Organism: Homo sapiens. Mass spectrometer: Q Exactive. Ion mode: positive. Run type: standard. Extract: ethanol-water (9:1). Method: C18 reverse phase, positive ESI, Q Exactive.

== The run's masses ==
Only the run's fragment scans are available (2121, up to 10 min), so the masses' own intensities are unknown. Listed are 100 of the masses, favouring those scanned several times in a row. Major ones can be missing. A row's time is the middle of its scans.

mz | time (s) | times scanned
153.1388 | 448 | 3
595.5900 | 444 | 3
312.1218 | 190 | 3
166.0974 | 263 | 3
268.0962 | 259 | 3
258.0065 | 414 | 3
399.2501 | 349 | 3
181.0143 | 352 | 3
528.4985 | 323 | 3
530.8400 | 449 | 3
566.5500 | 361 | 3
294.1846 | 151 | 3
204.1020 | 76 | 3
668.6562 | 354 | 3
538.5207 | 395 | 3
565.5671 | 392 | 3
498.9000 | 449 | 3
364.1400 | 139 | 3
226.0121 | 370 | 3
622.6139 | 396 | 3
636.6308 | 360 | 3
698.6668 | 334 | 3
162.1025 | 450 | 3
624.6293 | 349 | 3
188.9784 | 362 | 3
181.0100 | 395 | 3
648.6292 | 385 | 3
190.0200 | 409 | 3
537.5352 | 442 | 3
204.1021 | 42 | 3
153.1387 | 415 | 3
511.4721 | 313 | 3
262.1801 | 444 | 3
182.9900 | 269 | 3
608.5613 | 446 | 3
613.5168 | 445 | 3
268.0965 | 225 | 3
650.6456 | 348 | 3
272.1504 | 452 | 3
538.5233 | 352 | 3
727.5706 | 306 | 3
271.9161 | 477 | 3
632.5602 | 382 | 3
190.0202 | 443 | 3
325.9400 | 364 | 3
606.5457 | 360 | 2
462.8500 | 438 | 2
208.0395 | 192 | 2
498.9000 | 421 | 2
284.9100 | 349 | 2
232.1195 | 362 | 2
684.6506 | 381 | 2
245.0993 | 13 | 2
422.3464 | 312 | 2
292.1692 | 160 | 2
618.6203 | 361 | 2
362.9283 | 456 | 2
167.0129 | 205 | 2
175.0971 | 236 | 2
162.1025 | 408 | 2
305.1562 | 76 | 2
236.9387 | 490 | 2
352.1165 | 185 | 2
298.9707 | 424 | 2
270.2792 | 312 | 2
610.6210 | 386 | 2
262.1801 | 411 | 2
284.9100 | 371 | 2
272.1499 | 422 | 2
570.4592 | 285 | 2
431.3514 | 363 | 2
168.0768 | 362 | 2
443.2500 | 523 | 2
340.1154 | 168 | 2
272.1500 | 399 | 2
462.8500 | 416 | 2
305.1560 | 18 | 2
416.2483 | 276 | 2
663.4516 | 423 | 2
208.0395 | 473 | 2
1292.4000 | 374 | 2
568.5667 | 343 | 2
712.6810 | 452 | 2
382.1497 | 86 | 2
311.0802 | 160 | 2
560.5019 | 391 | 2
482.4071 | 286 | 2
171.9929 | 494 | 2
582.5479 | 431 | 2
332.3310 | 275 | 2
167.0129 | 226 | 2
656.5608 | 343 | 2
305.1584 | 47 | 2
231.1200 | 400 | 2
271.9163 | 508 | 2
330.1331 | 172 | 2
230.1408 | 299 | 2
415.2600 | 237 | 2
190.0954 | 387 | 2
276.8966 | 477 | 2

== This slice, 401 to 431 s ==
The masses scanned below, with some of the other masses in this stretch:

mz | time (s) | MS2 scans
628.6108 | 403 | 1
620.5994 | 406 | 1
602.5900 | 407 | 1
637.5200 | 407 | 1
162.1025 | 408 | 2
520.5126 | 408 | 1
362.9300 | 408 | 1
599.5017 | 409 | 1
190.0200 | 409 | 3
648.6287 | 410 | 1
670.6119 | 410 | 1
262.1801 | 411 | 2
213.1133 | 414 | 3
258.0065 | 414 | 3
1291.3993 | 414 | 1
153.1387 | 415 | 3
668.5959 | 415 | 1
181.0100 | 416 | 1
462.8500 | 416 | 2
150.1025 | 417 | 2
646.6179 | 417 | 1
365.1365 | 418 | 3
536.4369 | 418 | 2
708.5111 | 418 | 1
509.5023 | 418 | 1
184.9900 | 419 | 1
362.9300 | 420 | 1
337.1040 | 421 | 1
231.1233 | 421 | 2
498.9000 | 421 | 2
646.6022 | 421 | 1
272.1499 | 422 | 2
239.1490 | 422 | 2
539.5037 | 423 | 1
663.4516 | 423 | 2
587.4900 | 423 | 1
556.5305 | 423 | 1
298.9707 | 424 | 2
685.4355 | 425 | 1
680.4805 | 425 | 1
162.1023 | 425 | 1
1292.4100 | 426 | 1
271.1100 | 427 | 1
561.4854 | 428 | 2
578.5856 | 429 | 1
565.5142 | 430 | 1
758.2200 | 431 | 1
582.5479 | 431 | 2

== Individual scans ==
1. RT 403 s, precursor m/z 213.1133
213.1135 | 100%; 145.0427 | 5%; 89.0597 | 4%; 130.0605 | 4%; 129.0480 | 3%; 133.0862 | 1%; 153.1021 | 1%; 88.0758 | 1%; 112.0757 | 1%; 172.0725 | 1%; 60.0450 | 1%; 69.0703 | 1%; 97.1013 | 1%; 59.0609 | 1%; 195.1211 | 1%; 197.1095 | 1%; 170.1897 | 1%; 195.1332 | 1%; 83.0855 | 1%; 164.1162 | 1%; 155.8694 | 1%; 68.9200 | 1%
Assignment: Tentative composition C12H13N4+. This ion alone may not settle the call.

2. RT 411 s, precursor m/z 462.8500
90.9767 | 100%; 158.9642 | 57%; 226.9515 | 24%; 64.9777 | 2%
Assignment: Likely salt cluster ion: C4H8O10Cl2Na6K+. Confidence 0.87.

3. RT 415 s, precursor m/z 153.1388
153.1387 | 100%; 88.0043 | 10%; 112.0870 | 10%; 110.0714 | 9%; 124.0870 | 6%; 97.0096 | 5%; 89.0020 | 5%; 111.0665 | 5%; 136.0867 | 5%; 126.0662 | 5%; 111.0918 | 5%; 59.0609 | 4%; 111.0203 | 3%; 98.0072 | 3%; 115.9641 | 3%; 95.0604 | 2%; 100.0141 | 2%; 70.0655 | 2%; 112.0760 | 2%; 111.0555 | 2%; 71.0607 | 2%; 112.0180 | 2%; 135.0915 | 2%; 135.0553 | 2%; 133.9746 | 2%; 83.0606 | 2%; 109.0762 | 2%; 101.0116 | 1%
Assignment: Tentative composition C9H17N2+. A better scan would help confirm this.

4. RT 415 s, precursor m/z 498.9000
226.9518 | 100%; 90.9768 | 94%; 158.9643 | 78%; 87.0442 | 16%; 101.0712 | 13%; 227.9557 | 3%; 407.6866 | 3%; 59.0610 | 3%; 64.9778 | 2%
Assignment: Likely salt cluster ion. Confidence 0.96.

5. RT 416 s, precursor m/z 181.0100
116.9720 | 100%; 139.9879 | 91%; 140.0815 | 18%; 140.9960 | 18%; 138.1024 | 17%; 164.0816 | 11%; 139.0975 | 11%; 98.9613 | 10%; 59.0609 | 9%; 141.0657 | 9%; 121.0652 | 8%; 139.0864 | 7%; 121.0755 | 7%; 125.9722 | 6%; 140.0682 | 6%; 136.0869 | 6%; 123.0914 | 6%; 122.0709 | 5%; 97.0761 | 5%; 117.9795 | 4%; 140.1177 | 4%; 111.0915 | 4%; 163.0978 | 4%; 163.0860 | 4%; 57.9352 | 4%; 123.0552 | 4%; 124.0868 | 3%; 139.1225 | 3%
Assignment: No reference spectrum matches. No confident formula.

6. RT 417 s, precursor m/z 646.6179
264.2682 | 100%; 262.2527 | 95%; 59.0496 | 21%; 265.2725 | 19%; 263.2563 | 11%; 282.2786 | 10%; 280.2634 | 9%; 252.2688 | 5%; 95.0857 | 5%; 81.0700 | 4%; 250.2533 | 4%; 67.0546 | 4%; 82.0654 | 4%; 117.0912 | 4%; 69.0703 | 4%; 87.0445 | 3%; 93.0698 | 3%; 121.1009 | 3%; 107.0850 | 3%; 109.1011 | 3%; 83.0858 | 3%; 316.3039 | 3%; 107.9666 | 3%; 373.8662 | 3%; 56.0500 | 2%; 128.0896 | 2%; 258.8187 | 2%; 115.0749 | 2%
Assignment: Tentative composition C42H80NO3+. Confidence 0.58.
Fragment ions: m/z 282.2786 C18H36NO+; m/z 280.2634 C18H34NO+; m/z 264.2682 C18H34N+; m/z 262.2527 C18H32N+; m/z 252.2688 C17H34N+; m/z 250.2533 C17H32N+; m/z 95.0857 C7H11+; m/z 81.0700 C6H9+; m/z 67.0546 C5H7+; m/z 59.0496 C3H7O+

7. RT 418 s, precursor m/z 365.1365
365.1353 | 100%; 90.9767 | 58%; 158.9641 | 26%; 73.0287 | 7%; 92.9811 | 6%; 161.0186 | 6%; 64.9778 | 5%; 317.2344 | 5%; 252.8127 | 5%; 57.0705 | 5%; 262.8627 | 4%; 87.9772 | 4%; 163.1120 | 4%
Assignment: Tentative composition C20H22NaO5+. This ion alone may not settle the call.

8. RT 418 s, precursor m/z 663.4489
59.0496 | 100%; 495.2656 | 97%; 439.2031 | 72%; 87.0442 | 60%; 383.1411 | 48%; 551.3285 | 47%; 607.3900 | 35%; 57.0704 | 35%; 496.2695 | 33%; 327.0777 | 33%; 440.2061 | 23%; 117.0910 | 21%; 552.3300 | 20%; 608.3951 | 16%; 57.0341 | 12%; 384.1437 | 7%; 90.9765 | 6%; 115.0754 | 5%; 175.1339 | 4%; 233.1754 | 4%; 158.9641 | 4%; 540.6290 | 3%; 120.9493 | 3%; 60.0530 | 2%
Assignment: Formula only (level 4): C42H63O4P, [M+H]+.
Fragment ions: m/z 607.3900 C38H56O4P+ loss of C4H8; m/z 551.3285 C34H48O4P+; m/z 495.2656 C30H40O4P+; m/z 439.2031 C26H32O4P+; m/z 383.1411 C22H24O4P+; m/z 327.0777 C18H16O4P+; m/z 59.0496 C3H7O+; m/z 57.0704 C4H9+; m/z 57.0341 C3H5O+

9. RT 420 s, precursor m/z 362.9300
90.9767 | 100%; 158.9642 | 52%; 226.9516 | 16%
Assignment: Likely salt cluster ion. Confidence 0.97.

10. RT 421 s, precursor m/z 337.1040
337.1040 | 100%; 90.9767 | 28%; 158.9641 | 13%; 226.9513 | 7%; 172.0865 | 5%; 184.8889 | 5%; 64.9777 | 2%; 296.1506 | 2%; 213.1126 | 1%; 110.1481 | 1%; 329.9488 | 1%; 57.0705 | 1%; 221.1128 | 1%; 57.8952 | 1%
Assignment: The ion is C18H18NaO5+. This ion alone may not settle the call.

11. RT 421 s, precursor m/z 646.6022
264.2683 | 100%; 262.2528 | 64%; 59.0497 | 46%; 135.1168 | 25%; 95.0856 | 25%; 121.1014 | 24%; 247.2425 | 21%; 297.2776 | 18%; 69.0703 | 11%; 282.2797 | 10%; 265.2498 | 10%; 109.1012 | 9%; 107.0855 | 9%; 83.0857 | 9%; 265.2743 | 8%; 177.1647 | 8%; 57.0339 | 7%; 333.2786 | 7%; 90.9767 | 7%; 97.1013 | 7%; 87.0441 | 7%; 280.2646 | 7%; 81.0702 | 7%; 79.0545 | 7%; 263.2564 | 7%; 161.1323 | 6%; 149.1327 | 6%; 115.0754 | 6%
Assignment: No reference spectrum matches. Candidate ion formulas, none certain: C38H80NO6+ 0.10. Low-mass fragments fit 161.1323 C12H17+, 149.1327 C11H17+, 135.1168 C10H15+, 121.1014 C9H13+, 109.1012 C8H13+, 107.0855 C8H11+, 97.1013 C7H13+, 95.0856 C7H11+, 87.0441 C4H7O2+, 83.0857 C6H11+, 81.0702 C6H9+, 79.0545 C6H7+, 69.0703 C5H9+, 59.0497 C3H7O+, 57.0339 C3H5O+.

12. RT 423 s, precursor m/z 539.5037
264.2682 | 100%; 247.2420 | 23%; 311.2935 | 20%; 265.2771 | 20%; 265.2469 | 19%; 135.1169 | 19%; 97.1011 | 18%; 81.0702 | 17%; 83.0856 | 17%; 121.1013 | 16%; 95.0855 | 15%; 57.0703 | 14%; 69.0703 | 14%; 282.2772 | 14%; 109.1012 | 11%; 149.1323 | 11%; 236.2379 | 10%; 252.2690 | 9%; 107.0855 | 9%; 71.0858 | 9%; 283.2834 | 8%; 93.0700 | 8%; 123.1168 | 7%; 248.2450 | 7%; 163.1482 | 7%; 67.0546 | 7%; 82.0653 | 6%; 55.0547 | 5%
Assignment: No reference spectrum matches. No confident formula. Low-mass fragments fit 163.1482 C12H19+, 149.1323 C11H17+, 135.1169 C10H15+, 123.1168 C9H15+, 121.1013 C9H13+, 109.1012 C8H13+, 107.0855 C8H11+, 97.1011 C7H13+, 95.0855 C7H11+, 93.0700 C7H9+, 83.0856 C6H11+, 82.0653 C5H8N+, 81.0702 C6H9+, 71.0858 C5H11+, 69.0703 C5H9+, 67.0546 C5H7+, 57.0703 C4H9+, 55.0547 C4H7+.

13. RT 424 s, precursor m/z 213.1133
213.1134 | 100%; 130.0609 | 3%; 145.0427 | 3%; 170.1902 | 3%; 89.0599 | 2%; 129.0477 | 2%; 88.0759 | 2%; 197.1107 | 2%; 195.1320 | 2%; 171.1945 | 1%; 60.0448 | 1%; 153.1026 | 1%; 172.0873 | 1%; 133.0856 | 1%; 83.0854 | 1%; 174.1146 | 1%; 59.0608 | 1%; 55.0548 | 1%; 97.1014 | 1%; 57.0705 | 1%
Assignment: Tentative composition C12H13N4+. This ion alone may not settle the call.

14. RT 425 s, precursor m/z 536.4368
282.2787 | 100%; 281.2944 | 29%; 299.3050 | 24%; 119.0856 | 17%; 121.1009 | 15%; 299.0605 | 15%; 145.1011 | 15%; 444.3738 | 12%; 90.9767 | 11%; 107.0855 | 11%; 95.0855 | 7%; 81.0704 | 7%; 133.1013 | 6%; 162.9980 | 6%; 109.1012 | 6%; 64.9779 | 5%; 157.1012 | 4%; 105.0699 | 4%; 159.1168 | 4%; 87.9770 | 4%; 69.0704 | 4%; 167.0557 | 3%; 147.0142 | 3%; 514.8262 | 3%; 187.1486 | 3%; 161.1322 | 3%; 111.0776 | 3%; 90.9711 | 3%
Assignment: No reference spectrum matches. No confident formula. Low-mass fragments fit 145.1011 C11H13+, 133.1013 C10H13+, 121.1009 C9H13+, 119.0856 C9H11+, 109.1012 C8H13+, 107.0855 C8H11+, 95.0855 C7H11+, 81.0704 C6H9+.

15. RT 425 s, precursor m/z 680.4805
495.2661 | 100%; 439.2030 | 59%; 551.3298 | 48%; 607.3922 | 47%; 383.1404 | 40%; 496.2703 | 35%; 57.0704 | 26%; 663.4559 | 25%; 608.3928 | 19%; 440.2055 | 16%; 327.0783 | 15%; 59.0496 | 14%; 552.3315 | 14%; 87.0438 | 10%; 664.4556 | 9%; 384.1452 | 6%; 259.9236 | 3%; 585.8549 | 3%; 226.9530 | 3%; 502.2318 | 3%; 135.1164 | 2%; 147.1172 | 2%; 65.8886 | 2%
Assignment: Comes out with scan 8, and the two masses fit one molecule, C42H63O4P, as [M+H]+ there and [M+NH4]+ here. Likely Tris(2,4-di-tert-butylphenyl)phosphate, CC(C)(C)c1ccc(OP(=O)(Oc2ccc(C(C)(C)C)cc2C(C)(C)C)Oc2ccc(C(C)(C)C)cc2C(C)(C)C)c(C(C)(C)C)c1 (C42H63O4P, [M+NH4]+). Confidence 0.85. Likely class: Organic phosphoric acids and derivatives.
Possible structures for C42H63O4P [M+NH4]+ (probability): Tris(2,4-di-tert-butylphenyl)phosphate, CC(C)(C)c1ccc(OP(=O)(Oc2ccc(C(C)(C)C)cc2C(C)(C)C)Oc2ccc(C(C)(C)C)cc2C(C)(C)C)c(C(C)(C)C)c1: 0.85; something else: 0.15
Fragment ions: m/z 663.4559 C42H64O4P+ loss of NH3; m/z 607.3922 C38H56O4P+ loss of C4H11N; m/z 551.3298 C34H48O4P+; m/z 495.2661 C30H40O4P+; m/z 439.2030 C26H32O4P+; m/z 383.1404 C22H24O4P+; m/z 59.0496 C3H7O+; m/z 57.0704 C4H9+

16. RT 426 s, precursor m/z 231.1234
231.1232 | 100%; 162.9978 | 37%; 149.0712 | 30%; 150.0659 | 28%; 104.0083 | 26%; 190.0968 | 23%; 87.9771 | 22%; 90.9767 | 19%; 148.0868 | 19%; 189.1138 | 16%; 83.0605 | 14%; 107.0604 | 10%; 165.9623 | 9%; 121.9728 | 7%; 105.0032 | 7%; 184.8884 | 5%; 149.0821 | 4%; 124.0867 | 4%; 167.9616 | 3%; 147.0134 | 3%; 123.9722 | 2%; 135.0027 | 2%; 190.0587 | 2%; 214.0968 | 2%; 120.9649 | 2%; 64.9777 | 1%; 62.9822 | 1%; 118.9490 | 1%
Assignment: Tentative composition C12H15N4O+. The call may need more than this one scan. Confidence 0.78.
Fragment ions: m/z 231.1232 C12H15N4O+ (precursor); m/z 214.0968 C12H12N3O+ loss of NH3; m/z 190.0968 C10H12N3O+ loss of C2H3N; m/z 189.1138 C10H13N4+ loss of C2H2O; m/z 150.0659 C7H8N3O+ loss of C5H7N; m/z 149.0821 C7H9N4+ loss of C5H6O; m/z 149.0712 C8H9N2O+ loss of C4H6N2; m/z 148.0868 C8H10N3+ loss of C4H5NO; m/z 124.0867 C6H10N3+; m/z 107.0604 C6H7N2+; m/z 83.0605 C4H7N2+

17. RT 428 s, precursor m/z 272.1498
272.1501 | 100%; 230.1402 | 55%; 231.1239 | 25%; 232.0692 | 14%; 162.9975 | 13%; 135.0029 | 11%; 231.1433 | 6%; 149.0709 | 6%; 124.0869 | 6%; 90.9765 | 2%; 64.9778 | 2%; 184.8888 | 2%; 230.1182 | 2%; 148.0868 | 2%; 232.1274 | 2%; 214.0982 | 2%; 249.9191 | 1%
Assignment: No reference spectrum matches. Candidate ion formulas, none certain: C13H22NO5+ 0.15. Losses from the precursor: C2H2O to 230.1402.

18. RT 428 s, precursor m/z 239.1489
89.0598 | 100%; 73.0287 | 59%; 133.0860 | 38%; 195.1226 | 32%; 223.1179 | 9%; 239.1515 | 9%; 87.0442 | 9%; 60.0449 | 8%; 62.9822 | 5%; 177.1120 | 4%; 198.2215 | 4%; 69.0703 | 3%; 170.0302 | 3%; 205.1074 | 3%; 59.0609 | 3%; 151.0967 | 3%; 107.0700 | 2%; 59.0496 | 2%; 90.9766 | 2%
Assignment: Likely pentaethylene glycol, OCCOCCOCCOCCOCCO (C10H22O6, [M+H]+). Confidence 0.87.
Possible structures for C10H22O6 [M+H]+ (probability): pentaethylene glycol, OCCOCCOCCOCCOCCO: 0.87; something else: 0.13
Fragment ions: m/z 239.1515 C10H23O6+ (precursor); m/z 223.1179 C9H19O6+ loss of CH4; m/z 195.1226 C8H19O5+ loss of C2H4O; m/z 177.1120 C8H17O4+ loss of C2H6O2; m/z 133.0860 C6H13O3+; m/z 89.0598 C4H9O2+; m/z 87.0442 C4H7O2+; m/z 73.0287 C3H5O2+

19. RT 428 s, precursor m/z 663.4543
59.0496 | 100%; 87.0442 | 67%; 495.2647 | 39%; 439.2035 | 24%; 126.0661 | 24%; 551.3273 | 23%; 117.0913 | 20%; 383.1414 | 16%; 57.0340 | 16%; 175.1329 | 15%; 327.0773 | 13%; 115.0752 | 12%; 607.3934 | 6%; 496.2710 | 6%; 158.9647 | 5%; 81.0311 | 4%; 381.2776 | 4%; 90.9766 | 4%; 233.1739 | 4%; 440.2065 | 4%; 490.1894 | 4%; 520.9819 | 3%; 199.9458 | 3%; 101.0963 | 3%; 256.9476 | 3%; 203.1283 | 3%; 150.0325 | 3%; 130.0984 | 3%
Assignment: Appears at about the same time as scan 15, and the two masses fit one molecule, C42H63O4P, as [M+NH4]+ there and [M+H]+ here. Without that clue: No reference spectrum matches. No confident formula. Low-mass fragments fit 87.0442 C4H7O2+, 59.0496 C3H7O+, 57.0340 C3H5O+.

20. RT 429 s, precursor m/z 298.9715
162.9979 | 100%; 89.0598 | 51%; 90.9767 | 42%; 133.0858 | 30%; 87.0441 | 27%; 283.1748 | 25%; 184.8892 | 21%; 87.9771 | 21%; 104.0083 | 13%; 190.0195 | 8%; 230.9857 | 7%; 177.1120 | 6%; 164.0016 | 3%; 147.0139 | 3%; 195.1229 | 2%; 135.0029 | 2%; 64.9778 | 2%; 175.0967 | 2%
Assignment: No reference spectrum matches. No confident formula. Low-mass fragments fit 89.0598 C4H9O2+, 87.0441 C4H7O2+.

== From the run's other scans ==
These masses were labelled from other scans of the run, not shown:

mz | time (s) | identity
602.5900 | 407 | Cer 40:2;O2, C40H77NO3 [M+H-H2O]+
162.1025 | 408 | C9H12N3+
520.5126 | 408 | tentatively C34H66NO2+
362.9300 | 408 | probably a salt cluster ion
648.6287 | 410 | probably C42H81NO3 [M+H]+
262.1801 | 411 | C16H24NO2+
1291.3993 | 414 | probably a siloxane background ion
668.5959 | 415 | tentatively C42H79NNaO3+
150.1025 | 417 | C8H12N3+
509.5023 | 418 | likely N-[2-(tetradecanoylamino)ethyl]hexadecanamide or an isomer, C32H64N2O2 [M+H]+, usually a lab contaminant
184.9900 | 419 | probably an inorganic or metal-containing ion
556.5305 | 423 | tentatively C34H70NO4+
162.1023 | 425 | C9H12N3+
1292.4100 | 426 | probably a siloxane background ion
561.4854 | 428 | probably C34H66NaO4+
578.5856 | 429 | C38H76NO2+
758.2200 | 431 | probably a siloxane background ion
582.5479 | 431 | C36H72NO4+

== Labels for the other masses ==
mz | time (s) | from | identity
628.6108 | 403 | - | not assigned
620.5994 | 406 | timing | probably [M+H]+ of the molecule that gives 602.5900 (Cer 40:2;O2)
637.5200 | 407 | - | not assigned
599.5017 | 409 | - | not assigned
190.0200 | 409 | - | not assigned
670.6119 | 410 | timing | probably [M+Na]+ of the molecule that gives 648.6287 (C42H81NO3)
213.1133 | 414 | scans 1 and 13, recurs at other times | tentatively C12H13N4+ (perhaps background, or a peak's tail)
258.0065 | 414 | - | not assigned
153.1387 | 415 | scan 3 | tentatively C9H17N2+
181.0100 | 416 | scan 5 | not assigned
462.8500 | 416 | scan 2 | probably a salt cluster ion
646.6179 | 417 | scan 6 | tentatively C42H80NO3+
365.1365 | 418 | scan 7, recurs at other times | tentatively C20H22NaO5+ (perhaps background, or a peak's tail)
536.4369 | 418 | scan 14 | not assigned
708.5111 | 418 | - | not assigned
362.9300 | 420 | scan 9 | probably a salt cluster ion
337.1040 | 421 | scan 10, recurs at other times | probably C18H18NaO5+ (perhaps background, or a peak's tail)
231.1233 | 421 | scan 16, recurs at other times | tentatively C12H15N4O+ (perhaps background, or a peak's tail)
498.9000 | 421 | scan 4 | probably a salt cluster ion
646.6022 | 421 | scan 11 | not assigned
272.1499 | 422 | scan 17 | not assigned
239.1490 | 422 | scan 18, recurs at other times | likely pentaethylene glycol, C10H22O6 [M+H]+, usually a lab contaminant (perhaps background, or a peak's tail)
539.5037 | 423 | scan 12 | not assigned
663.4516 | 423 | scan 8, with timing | probably [M+H]+ of the molecule that gives 680.4805 (likely Tris(2,4-di-tert-butylphenyl)phosphate), usually a lab contaminant
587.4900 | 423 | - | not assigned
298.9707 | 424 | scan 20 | not assigned
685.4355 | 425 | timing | probably [M+Na]+ of the molecule that gives 680.4805 (likely Tris(2,4-di-tert-butylphenyl)phosphate), usually a lab contaminant
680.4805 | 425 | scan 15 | likely Tris(2,4-di-tert-butylphenyl)phosphate, C42H63O4P [M+NH4]+, usually a lab contaminant
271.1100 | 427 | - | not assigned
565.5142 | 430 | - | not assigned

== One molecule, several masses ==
- At 407 s, 2 masses probably come from one molecule, Cer 40:2;O2 (C40H77NO3): 602.5900 [M+H-H2O]+ and 620.5994 [M+H]+.
- At 410 s, 2 masses probably come from one molecule, C42H81NO3: 648.6287 [M+H]+ and 670.6119 [M+Na]+.
- At 425 s, 3 masses probably come from one molecule, likely Tris(2,4-di-tert-butylphenyl)phosphate (C42H63O4P), usually a lab contaminant: 680.4805 [M+NH4]+, 663.4516 [M+H]+ and 685.4355 [M+Na]+.